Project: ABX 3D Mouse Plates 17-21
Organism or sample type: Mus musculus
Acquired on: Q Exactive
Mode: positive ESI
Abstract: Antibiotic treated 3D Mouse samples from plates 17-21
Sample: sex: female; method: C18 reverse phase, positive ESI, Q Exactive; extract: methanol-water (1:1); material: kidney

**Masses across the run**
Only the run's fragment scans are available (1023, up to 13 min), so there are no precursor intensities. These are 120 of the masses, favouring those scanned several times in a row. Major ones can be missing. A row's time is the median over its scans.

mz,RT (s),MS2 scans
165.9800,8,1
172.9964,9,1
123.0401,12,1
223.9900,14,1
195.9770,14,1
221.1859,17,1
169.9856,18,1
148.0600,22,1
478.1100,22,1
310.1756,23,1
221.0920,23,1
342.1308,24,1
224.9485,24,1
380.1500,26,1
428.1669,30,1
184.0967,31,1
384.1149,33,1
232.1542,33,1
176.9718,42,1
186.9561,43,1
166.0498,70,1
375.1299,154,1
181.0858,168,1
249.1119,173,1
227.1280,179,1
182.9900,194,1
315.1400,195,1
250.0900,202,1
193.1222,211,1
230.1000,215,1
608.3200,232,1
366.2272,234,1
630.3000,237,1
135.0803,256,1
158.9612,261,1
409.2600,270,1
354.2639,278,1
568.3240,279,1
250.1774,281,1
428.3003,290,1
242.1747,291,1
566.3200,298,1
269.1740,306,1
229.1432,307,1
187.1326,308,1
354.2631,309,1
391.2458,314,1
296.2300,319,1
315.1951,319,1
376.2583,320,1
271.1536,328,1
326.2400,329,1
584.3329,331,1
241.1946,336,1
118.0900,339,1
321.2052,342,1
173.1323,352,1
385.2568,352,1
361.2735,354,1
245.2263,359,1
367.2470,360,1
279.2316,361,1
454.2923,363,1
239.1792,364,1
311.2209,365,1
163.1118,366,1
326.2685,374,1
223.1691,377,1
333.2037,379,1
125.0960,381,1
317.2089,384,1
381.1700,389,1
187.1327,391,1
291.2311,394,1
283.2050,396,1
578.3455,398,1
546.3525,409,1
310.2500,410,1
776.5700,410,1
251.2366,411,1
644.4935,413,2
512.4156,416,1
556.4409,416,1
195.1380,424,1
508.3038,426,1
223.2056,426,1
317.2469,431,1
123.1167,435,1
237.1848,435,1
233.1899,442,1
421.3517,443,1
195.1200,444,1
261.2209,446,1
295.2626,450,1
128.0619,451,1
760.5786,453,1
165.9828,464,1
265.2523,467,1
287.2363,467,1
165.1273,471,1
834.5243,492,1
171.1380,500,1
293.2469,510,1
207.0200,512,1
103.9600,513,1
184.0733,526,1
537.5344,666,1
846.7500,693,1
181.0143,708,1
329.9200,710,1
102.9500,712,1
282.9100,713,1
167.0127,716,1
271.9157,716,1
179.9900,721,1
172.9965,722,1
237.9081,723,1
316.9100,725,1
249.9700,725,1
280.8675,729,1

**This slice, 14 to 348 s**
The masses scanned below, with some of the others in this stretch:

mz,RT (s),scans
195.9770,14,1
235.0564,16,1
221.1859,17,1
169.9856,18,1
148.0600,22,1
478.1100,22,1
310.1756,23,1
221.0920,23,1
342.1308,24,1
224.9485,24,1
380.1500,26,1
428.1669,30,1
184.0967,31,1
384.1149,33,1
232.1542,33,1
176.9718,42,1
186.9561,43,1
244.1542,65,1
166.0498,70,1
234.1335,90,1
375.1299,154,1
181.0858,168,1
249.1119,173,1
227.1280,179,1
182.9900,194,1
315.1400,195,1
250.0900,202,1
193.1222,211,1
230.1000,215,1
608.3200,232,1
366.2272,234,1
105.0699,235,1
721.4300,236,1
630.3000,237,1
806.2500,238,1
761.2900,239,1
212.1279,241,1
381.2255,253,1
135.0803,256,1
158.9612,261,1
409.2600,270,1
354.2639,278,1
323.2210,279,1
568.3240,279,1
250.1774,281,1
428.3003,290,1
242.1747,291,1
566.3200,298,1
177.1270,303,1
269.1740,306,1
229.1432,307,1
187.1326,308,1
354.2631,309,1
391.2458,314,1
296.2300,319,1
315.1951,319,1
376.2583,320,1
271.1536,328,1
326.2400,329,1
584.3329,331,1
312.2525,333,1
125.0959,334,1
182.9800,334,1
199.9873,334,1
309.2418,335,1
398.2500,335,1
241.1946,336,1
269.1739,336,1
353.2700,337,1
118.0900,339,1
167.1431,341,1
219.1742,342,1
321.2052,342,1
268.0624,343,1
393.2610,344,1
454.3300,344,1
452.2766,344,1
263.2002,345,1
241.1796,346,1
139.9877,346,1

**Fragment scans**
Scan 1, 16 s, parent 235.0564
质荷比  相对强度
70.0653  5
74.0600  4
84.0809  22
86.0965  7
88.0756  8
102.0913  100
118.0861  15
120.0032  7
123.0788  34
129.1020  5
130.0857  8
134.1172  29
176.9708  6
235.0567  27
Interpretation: Composition C6H13KN4NaO2+; not identified further. Another ion of the same compound would help confirm this. Estimated probability 0.95.
Peaks:
- 70.0653 C4H8N+
- 74.0600 C3H8NO+
- 84.0809 C5H10N+
- 86.0965 C5H12N+
- 88.0756 C4H10NO+
- 102.0913 C5H12NO+
- 118.0861 C5H12NO2+
- 129.1020 C6H13N2O+
- 235.0567 precursor

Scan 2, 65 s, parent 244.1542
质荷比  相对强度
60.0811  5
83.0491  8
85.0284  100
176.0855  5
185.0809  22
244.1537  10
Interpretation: [M+H]+ of CAR 5:1, C12H21NO4 (rule-based lipid annotation).
Peaks:
- 60.0811 C3H10N+
- 83.0491 C5H7O+
- 85.0284 C4H5O2+
- 185.0809 C9H13O4+ (loss of C3H9N)
- 244.1537 precursor

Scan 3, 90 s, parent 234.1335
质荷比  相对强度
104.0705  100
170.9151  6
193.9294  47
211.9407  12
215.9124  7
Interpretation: Likely formula C10H19NO5 ([M+H]+, ion C10H20NO5+). Estimated probability 0.83.
Possible structures for C10H19NO5 [M+H]+ (probability):
- Hopantenic acid, CC(C)(CO)C(O)C(=O)NCCCC(=O)O 0.38
- none of these 0.62
Peaks:
- 104.0705 C4H10NO2+

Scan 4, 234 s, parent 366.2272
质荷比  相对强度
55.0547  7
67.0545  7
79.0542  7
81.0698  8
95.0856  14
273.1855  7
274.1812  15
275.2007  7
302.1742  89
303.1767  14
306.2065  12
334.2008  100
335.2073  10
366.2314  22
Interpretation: Likely formula C20H31NO5 ([M+H]+, ion C20H32NO5+). Estimated probability 0.91.
Peaks:
- 55.0547 C4H7+
- 67.0545 C5H7+
- 79.0542 C6H7+
- 81.0698 C6H9+
- 95.0856 C7H11+
- 273.1855 C18H25O2+ (loss of C2H7NO3)
- 275.2007 C18H27O2+ (loss of C2H5NO3)
- 302.1742 C18H24NO3+
- 306.2065 C18H28NO3+ (loss of C2H4O2)
- 334.2008 C19H28NO4+ (loss of CH4O)
- 366.2314 precursor

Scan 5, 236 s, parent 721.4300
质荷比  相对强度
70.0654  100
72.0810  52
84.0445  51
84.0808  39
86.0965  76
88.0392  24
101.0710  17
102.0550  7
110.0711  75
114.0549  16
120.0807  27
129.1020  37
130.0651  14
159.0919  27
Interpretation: Small ions: 159.0919 C10H11N2+, 130.0651 C9H8N+, 129.1020 C6H13N2O+, 120.0807 C8H10N+, 114.0549 C5H8NO2+, 110.0711 C5H8N3+, 102.0550 C4H8NO2+, 101.0710 C4H9N2O+, 88.0392 C3H6NO2+, 86.0965 C5H12N+, 84.0808 C5H10N+, 84.0445 C4H6NO+, 72.0810 C4H10N+, 70.0654 C4H8N+. Often a marker: 159.0919 (tryptophan immonium), 120.0807 (phenylalanine immonium), 110.0711 (histidine immonium); isomers are possible.

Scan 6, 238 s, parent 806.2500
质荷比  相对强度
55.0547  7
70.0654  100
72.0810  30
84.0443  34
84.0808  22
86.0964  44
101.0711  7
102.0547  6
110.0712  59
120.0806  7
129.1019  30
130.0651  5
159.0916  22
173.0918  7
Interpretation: Small ions: 173.0918 C7H13N2O3+, 159.0916 C10H11N2+, 129.1019 C6H13N2O+, 120.0806 C8H10N+, 110.0712 C5H8N3+, 102.0547 C4H8NO2+, 101.0711 C4H9N2O+, 86.0964 C5H12N+, 84.0808 C5H10N+, 84.0443 C4H6NO+, 72.0810 C4H10N+, 70.0654 C4H8N+, 55.0547 C4H7+. Often a marker: 159.0916 (tryptophan immonium), 110.0712 (histidine immonium), 86.0964 (leucine or isoleucine immonium); isomers are possible.

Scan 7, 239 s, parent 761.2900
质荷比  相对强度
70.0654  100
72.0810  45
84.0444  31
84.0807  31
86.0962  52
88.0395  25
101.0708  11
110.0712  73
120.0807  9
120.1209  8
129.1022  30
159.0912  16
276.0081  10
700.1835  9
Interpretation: Small ions: 159.0912 C10H11N2+, 129.1022 C6H13N2O+, 120.0807 C8H10N+, 110.0712 C5H8N3+, 101.0708 C4H9N2O+, 88.0395 C3H6NO2+, 86.0962 C5H12N+, 84.0807 C5H10N+, 84.0444 C4H6NO+, 72.0810 C4H10N+, 70.0654 C4H8N+. Often a marker: 159.0912 (tryptophan immonium), 110.0712 (histidine immonium), 86.0962 (leucine or isoleucine immonium); isomers are possible.

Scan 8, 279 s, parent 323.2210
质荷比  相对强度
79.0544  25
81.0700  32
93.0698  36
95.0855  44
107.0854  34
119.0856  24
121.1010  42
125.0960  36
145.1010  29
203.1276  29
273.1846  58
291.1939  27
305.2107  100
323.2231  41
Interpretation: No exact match. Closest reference: FA 18:3;O2 ([M+H-H2O]+ 293.2111), shifted by +30.0106 (+CH2O). Ion formula C19H31O4+. The link is tentative.
Peaks:
- 79.0544 C6H7+
- 81.0700 C6H9+
- 93.0698 C7H9+
- 95.0855 C7H11+
- 107.0854 C8H11+
- 119.0856 C9H11+
- 121.1010 C9H13+
- 125.0960 C8H13O+
- 145.1010 C11H13+
- 305.2107 C19H29O3+ (loss of H2O)
- 323.2231 precursor

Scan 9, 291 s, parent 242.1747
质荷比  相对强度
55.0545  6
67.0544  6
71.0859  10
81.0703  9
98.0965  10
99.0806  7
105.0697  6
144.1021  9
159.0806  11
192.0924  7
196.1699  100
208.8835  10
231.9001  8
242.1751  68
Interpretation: Likely formula C13H23NO3 ([M+H]+, ion C13H24NO3+). Estimated probability 0.82.
Possible structures for C13H23NO3 [M+H]+ (probability):
- 1-(2,3-dimethylbutanoylamino)cyclohexane-1-carboxylic acid, CC(C)C(C)C(=O)NC1(C(=O)O)CCCCC1 0.19
- 1-(hexanoylamino)cyclohexane-1-carboxylic acid, CCCCCC(=O)NC1(C(=O)O)CCCCC1 0.15
- 1-(4-methylpentanoylamino)cyclohexane-1-carboxylic acid, CC(C)CCC(=O)NC1(C(=O)O)CCCCC1 0.06
- 1-(3-methylpentanoylamino)cyclohexane-1-carboxylic acid, CCC(C)CC(=O)NC1(C(=O)O)CCCCC1 0.04
- none of these 0.56
Peaks:
- 55.0545 C4H7+
- 67.0544 C5H7+
- 71.0859 C5H11+
- 81.0703 C6H9+
- 98.0965 C6H12N+
- 99.0806 C6H11O+
- 105.0697 C8H9+
- 144.1021 C7H14NO2+ (loss of C6H10O)
- 196.1699 C12H22NO+ (loss of CH2O2)
- 242.1751 precursor

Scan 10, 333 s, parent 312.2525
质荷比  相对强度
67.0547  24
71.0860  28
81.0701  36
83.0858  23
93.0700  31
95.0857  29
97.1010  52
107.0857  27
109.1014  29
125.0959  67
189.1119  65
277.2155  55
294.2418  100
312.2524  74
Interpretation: Best ion formula, uncertain: C18H34NO3+. Estimated probability 0.54.
Peaks:
- 67.0547 C5H7+
- 71.0860 C5H11+
- 81.0701 C6H9+
- 83.0858 C6H11+
- 93.0700 C7H9+
- 95.0857 C7H11+
- 97.1010 C7H13+
- 107.0857 C8H11+
- 109.1014 C8H13+
- 125.0959 C8H13O+
- 277.2155 C18H29O2+ (loss of H2O + NH3)
- 294.2418 C18H32NO2+ (loss of H2O)
- 312.2524 precursor

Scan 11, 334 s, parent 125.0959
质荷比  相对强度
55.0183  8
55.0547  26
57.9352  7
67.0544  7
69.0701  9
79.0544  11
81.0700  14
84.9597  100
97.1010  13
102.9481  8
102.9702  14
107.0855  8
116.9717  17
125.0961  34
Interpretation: Composition C8H13O+; not identified further. Some main peaks are unassigned, so the spectrum may be mixed.

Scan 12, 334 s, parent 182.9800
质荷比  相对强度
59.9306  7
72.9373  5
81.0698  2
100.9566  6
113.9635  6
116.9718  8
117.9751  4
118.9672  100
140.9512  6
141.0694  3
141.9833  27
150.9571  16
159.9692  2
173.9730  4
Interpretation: Reads as inorganic or metal-containing ion. Estimated probability 0.80.

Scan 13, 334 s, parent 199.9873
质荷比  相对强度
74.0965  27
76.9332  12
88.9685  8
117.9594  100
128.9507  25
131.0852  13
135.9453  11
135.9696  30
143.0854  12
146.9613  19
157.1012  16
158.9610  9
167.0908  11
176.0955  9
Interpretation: Reads as inorganic or metal-containing ion. Estimated probability 0.80.

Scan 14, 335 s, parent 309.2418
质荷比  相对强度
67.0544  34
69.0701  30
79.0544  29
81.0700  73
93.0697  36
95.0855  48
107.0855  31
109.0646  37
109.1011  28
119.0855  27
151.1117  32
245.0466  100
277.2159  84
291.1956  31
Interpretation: Best ion formula, uncertain: C19H33O3+. Estimated probability 0.88.
Peaks:
- 67.0544 C5H7+
- 69.0701 C5H9+
- 79.0544 C6H7+
- 81.0700 C6H9+
- 93.0697 C7H9+
- 95.0855 C7H11+
- 107.0855 C8H11+
- 109.0646 C7H9O+
- 109.1011 C8H13+
- 119.0855 C9H11+
- 151.1117 C10H15O+
- 277.2159 C18H29O2+ (loss of CH4O)

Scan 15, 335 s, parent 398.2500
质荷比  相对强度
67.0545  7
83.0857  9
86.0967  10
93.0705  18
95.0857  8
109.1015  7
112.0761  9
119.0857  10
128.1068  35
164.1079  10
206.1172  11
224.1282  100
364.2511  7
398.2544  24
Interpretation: Small ions: 128.1068 C7H14NO+, 119.0857 C9H11+, 112.0761 C6H10NO+, 109.1015 C8H13+, 95.0857 C7H11+, 86.0967 C5H12N+, 83.0857 C6H11+, 67.0545 C5H7+.

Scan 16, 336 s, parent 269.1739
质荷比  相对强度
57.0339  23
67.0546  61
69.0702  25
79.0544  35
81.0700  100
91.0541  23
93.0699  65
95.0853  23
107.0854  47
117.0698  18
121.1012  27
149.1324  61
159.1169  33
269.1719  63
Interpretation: Tentative formulas, best first: C15H25O4+ 0.70. If C15H25O4+: assigned ions: 159.1169 C12H15+, 149.1324 C11H17+, 121.1012 C9H13+, 117.0698 C9H9+, 107.0854 C8H11+, 95.0853 C7H11+, 93.0699 C7H9+, 91.0541 C7H7+, 81.0700 C6H9+, 79.0544 C6H7+, 69.0702 C5H9+, 67.0546 C5H7+, 57.0339 C3H5O+.

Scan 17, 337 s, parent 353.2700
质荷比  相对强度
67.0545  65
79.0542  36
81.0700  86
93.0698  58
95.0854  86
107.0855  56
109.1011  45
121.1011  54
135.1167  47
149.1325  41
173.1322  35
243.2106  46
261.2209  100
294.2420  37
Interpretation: Tentatively the lipid MG 18:3 (C21H36O4, [M+H]+). Estimated probability 0.57.
Peaks:
- 67.0545 C5H7+
- 79.0542 C6H7+
- 81.0700 C6H9+
- 93.0698 C7H9+
- 95.0854 C7H11+
- 107.0855 C8H11+
- 109.1011 C8H13+
- 121.1011 C9H13+
- 135.1167 C10H15+
- 149.1325 C11H17+
- 173.1322 C13H17+
- 243.2106 C18H27+
- 261.2209 C18H29O+ (loss of C3H8O3)

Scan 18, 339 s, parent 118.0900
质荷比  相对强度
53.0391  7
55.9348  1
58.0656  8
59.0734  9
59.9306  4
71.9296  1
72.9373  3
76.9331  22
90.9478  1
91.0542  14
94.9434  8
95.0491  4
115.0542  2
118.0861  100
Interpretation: Unassigned.

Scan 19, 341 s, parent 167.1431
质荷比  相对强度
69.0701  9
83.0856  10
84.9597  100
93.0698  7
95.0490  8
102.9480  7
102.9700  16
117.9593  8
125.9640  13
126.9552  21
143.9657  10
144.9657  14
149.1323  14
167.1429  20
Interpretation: Composition C11H19O+; not identified further. Some main peaks are unassigned, so the spectrum may be mixed.

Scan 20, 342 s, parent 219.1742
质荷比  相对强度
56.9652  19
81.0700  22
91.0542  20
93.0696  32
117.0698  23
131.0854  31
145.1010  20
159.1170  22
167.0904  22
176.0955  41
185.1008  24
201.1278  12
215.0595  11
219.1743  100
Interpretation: Composition C15H23O+; not identified further. Estimated probability 1.00.
Peaks:
- 81.0700 C6H9+
- 91.0542 C7H7+
- 93.0696 C7H9+
- 117.0698 C9H9+
- 131.0854 C10H11+ (loss of C5H12O)
- 145.1010 C11H13+ (loss of C4H10O)
- 159.1170 C12H15+ (loss of C3H8O)
- 219.1743 precursor

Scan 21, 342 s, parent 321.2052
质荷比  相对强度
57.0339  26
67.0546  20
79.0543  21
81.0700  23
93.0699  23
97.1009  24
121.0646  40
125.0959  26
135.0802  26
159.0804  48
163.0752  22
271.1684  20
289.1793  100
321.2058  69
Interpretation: Tentatively the lipid FA 18:5;O2 methyl ester (C19H28O4, [M+H]+). Estimated probability 0.68.
Peaks:
- 57.0339 C3H5O+
- 67.0546 C5H7+
- 79.0543 C6H7+
- 81.0700 C6H9+
- 93.0699 C7H9+
- 97.1009 C7H13+
- 121.0646 C8H9O+
- 125.0959 C8H13O+
- 135.0802 C9H11O+
- 159.0804 C11H11O+
- 163.0752 C10H11O2+
- 271.1684 C18H23O2+
- 289.1793 C18H25O3+ (loss of CH4O)
- 321.2058 precursor

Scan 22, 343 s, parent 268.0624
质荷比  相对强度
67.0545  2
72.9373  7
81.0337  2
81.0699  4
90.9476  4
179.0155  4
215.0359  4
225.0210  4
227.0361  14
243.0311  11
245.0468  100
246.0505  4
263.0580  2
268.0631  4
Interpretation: Reads as iron adduct ion (FeC11H18NO3+). Estimated probability 0.57.

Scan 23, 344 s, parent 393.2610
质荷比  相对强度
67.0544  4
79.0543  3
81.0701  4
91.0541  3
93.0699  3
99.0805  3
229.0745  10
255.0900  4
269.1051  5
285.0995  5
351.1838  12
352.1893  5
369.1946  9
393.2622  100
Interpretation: Best ion formula, uncertain: C21H38NaO5+. Another ion of the same compound would help confirm this.

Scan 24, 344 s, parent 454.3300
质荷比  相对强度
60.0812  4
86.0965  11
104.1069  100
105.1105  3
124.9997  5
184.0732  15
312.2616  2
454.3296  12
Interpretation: Likely the lipid LPC O-14:0 (C22H48NO6P, [M+H]+). Estimated probability 0.81.
Peaks:
- 86.0965 C5H12N+
- 104.1069 C5H14NO+
- 124.9997 C2H6O4P+
- 184.0732 C5H15NO4P+
- 454.3296 precursor

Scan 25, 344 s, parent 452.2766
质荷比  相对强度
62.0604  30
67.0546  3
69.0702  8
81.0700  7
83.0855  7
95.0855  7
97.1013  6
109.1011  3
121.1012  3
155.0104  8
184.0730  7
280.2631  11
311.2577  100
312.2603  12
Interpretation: Composition C21H43NO7P+; not identified further. Estimated probability 1.00.
Peaks:
- 62.0604 C2H8NO+
- 69.0702 C5H9+
- 81.0700 C6H9+
- 83.0855 C6H11+
- 95.0855 C7H11+
- 97.1013 C7H13+
- 155.0104 C3H8O5P+
- 184.0730 C5H15NO4P+
- 280.2631 C18H34NO+
- 311.2577 C19H35O3+

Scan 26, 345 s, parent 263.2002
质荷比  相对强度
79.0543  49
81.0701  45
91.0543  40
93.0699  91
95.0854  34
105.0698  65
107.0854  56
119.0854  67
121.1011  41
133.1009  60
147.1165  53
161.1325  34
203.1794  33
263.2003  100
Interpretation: Tentatively the lipid FA 17:3;O (C17H28O3, [M+H-H2O]+). Estimated probability 0.69.
Peaks:
- 79.0543 C6H7+
- 81.0701 C6H9+
- 91.0543 C7H7+
- 93.0699 C7H9+
- 95.0854 C7H11+
- 105.0698 C8H9+
- 107.0854 C8H11+
- 119.0854 C9H11+
- 121.1011 C9H13+
- 133.1009 C10H13+
- 147.1165 C11H15+
- 161.1325 C12H17+
- 203.1794 C15H23+ (loss of C2H4O2)
- 263.2003 precursor

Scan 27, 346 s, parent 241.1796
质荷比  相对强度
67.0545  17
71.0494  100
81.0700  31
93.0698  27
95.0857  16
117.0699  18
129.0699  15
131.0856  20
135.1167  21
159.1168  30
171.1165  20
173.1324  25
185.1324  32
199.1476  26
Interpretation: Best ion formula, uncertain: C14H25O3+. Estimated probability 0.76.
Peaks:
- 67.0545 C5H7+
- 71.0494 C4H7O+
- 81.0700 C6H9+
- 93.0698 C7H9+
- 95.0857 C7H11+
- 117.0699 C9H9+
- 129.0699 C10H9+
- 131.0856 C10H11+
- 135.1167 C10H15+
- 159.1168 C12H15+
- 171.1165 C13H15+
- 173.1324 C13H17+

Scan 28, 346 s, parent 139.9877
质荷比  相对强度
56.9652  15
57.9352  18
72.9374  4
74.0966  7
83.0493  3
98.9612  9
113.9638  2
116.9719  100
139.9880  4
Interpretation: Reads as inorganic or metal-containing ion. Estimated probability 0.80.

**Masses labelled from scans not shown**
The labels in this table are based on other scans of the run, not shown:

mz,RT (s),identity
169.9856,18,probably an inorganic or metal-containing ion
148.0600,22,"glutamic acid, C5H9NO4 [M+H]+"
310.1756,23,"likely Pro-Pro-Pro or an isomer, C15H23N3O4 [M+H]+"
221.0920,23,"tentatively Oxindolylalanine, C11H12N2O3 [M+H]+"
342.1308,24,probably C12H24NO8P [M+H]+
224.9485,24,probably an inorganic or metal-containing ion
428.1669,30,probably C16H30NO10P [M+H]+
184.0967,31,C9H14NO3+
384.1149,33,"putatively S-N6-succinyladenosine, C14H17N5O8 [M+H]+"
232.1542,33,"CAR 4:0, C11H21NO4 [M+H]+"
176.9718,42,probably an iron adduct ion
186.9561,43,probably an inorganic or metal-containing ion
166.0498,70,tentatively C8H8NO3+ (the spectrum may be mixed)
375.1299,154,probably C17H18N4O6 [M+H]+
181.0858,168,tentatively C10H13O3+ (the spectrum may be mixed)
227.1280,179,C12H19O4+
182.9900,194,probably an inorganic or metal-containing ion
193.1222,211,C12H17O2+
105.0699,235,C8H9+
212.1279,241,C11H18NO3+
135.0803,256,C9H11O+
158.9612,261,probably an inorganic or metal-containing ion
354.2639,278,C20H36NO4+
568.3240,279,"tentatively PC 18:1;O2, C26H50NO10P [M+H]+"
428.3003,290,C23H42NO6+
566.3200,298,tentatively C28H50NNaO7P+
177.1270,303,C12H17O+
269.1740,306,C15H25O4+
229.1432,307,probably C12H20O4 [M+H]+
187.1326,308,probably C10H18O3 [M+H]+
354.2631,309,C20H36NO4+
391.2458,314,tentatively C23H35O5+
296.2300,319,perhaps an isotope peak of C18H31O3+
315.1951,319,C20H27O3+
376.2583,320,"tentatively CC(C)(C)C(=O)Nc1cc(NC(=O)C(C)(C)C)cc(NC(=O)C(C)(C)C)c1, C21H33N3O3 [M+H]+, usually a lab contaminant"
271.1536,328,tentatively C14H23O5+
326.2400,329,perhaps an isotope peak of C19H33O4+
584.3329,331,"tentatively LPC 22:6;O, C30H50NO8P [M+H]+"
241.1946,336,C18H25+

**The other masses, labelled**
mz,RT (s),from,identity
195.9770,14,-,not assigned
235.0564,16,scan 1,probably C6H13KN4NaO2+
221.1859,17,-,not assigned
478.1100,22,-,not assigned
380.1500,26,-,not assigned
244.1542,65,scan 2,"CAR 5:1, C12H21NO4 [M+H]+"
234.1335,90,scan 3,probably C10H19NO5 [M+H]+
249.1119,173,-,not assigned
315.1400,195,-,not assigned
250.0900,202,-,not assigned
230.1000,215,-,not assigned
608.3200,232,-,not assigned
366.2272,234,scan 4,probably C20H31NO5 [M+H]+
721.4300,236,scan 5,not assigned
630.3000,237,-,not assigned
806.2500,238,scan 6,not assigned
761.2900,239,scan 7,not assigned
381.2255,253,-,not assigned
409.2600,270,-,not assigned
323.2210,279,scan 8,C19H31O4+
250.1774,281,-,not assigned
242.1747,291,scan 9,probably C13H23NO3 [M+H]+
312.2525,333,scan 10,tentatively C18H34NO3+
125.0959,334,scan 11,probably C8H13O+ (the spectrum may be mixed)
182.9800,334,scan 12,probably an inorganic or metal-containing ion
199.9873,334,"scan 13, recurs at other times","probably an inorganic or metal-containing ion (perhaps background, or a peak's tail)"
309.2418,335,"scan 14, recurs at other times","tentatively C19H33O3+ (perhaps background, or a peak's tail)"
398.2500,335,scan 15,not assigned
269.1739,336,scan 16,not assigned
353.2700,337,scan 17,"tentatively MG 18:3, C21H36O4 [M+H]+"
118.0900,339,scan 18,not assigned
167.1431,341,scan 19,probably C11H19O+ (the spectrum may be mixed)
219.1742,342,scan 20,C15H23O+
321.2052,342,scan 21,"tentatively FA 18:5;O2 methyl ester, C19H28O4 [M+H]+"
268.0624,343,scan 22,probably an iron adduct ion
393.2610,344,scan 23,tentatively C21H38NaO5+
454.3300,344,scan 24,"likely LPC O-14:0, C22H48NO6P [M+H]+"
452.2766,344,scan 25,C21H43NO7P+
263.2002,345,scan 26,"tentatively FA 17:3;O, C17H28O3 [M+H-H2O]+"
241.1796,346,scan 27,tentatively C14H25O3+
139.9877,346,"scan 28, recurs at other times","probably an inorganic or metal-containing ion (perhaps background, or a peak's tail)"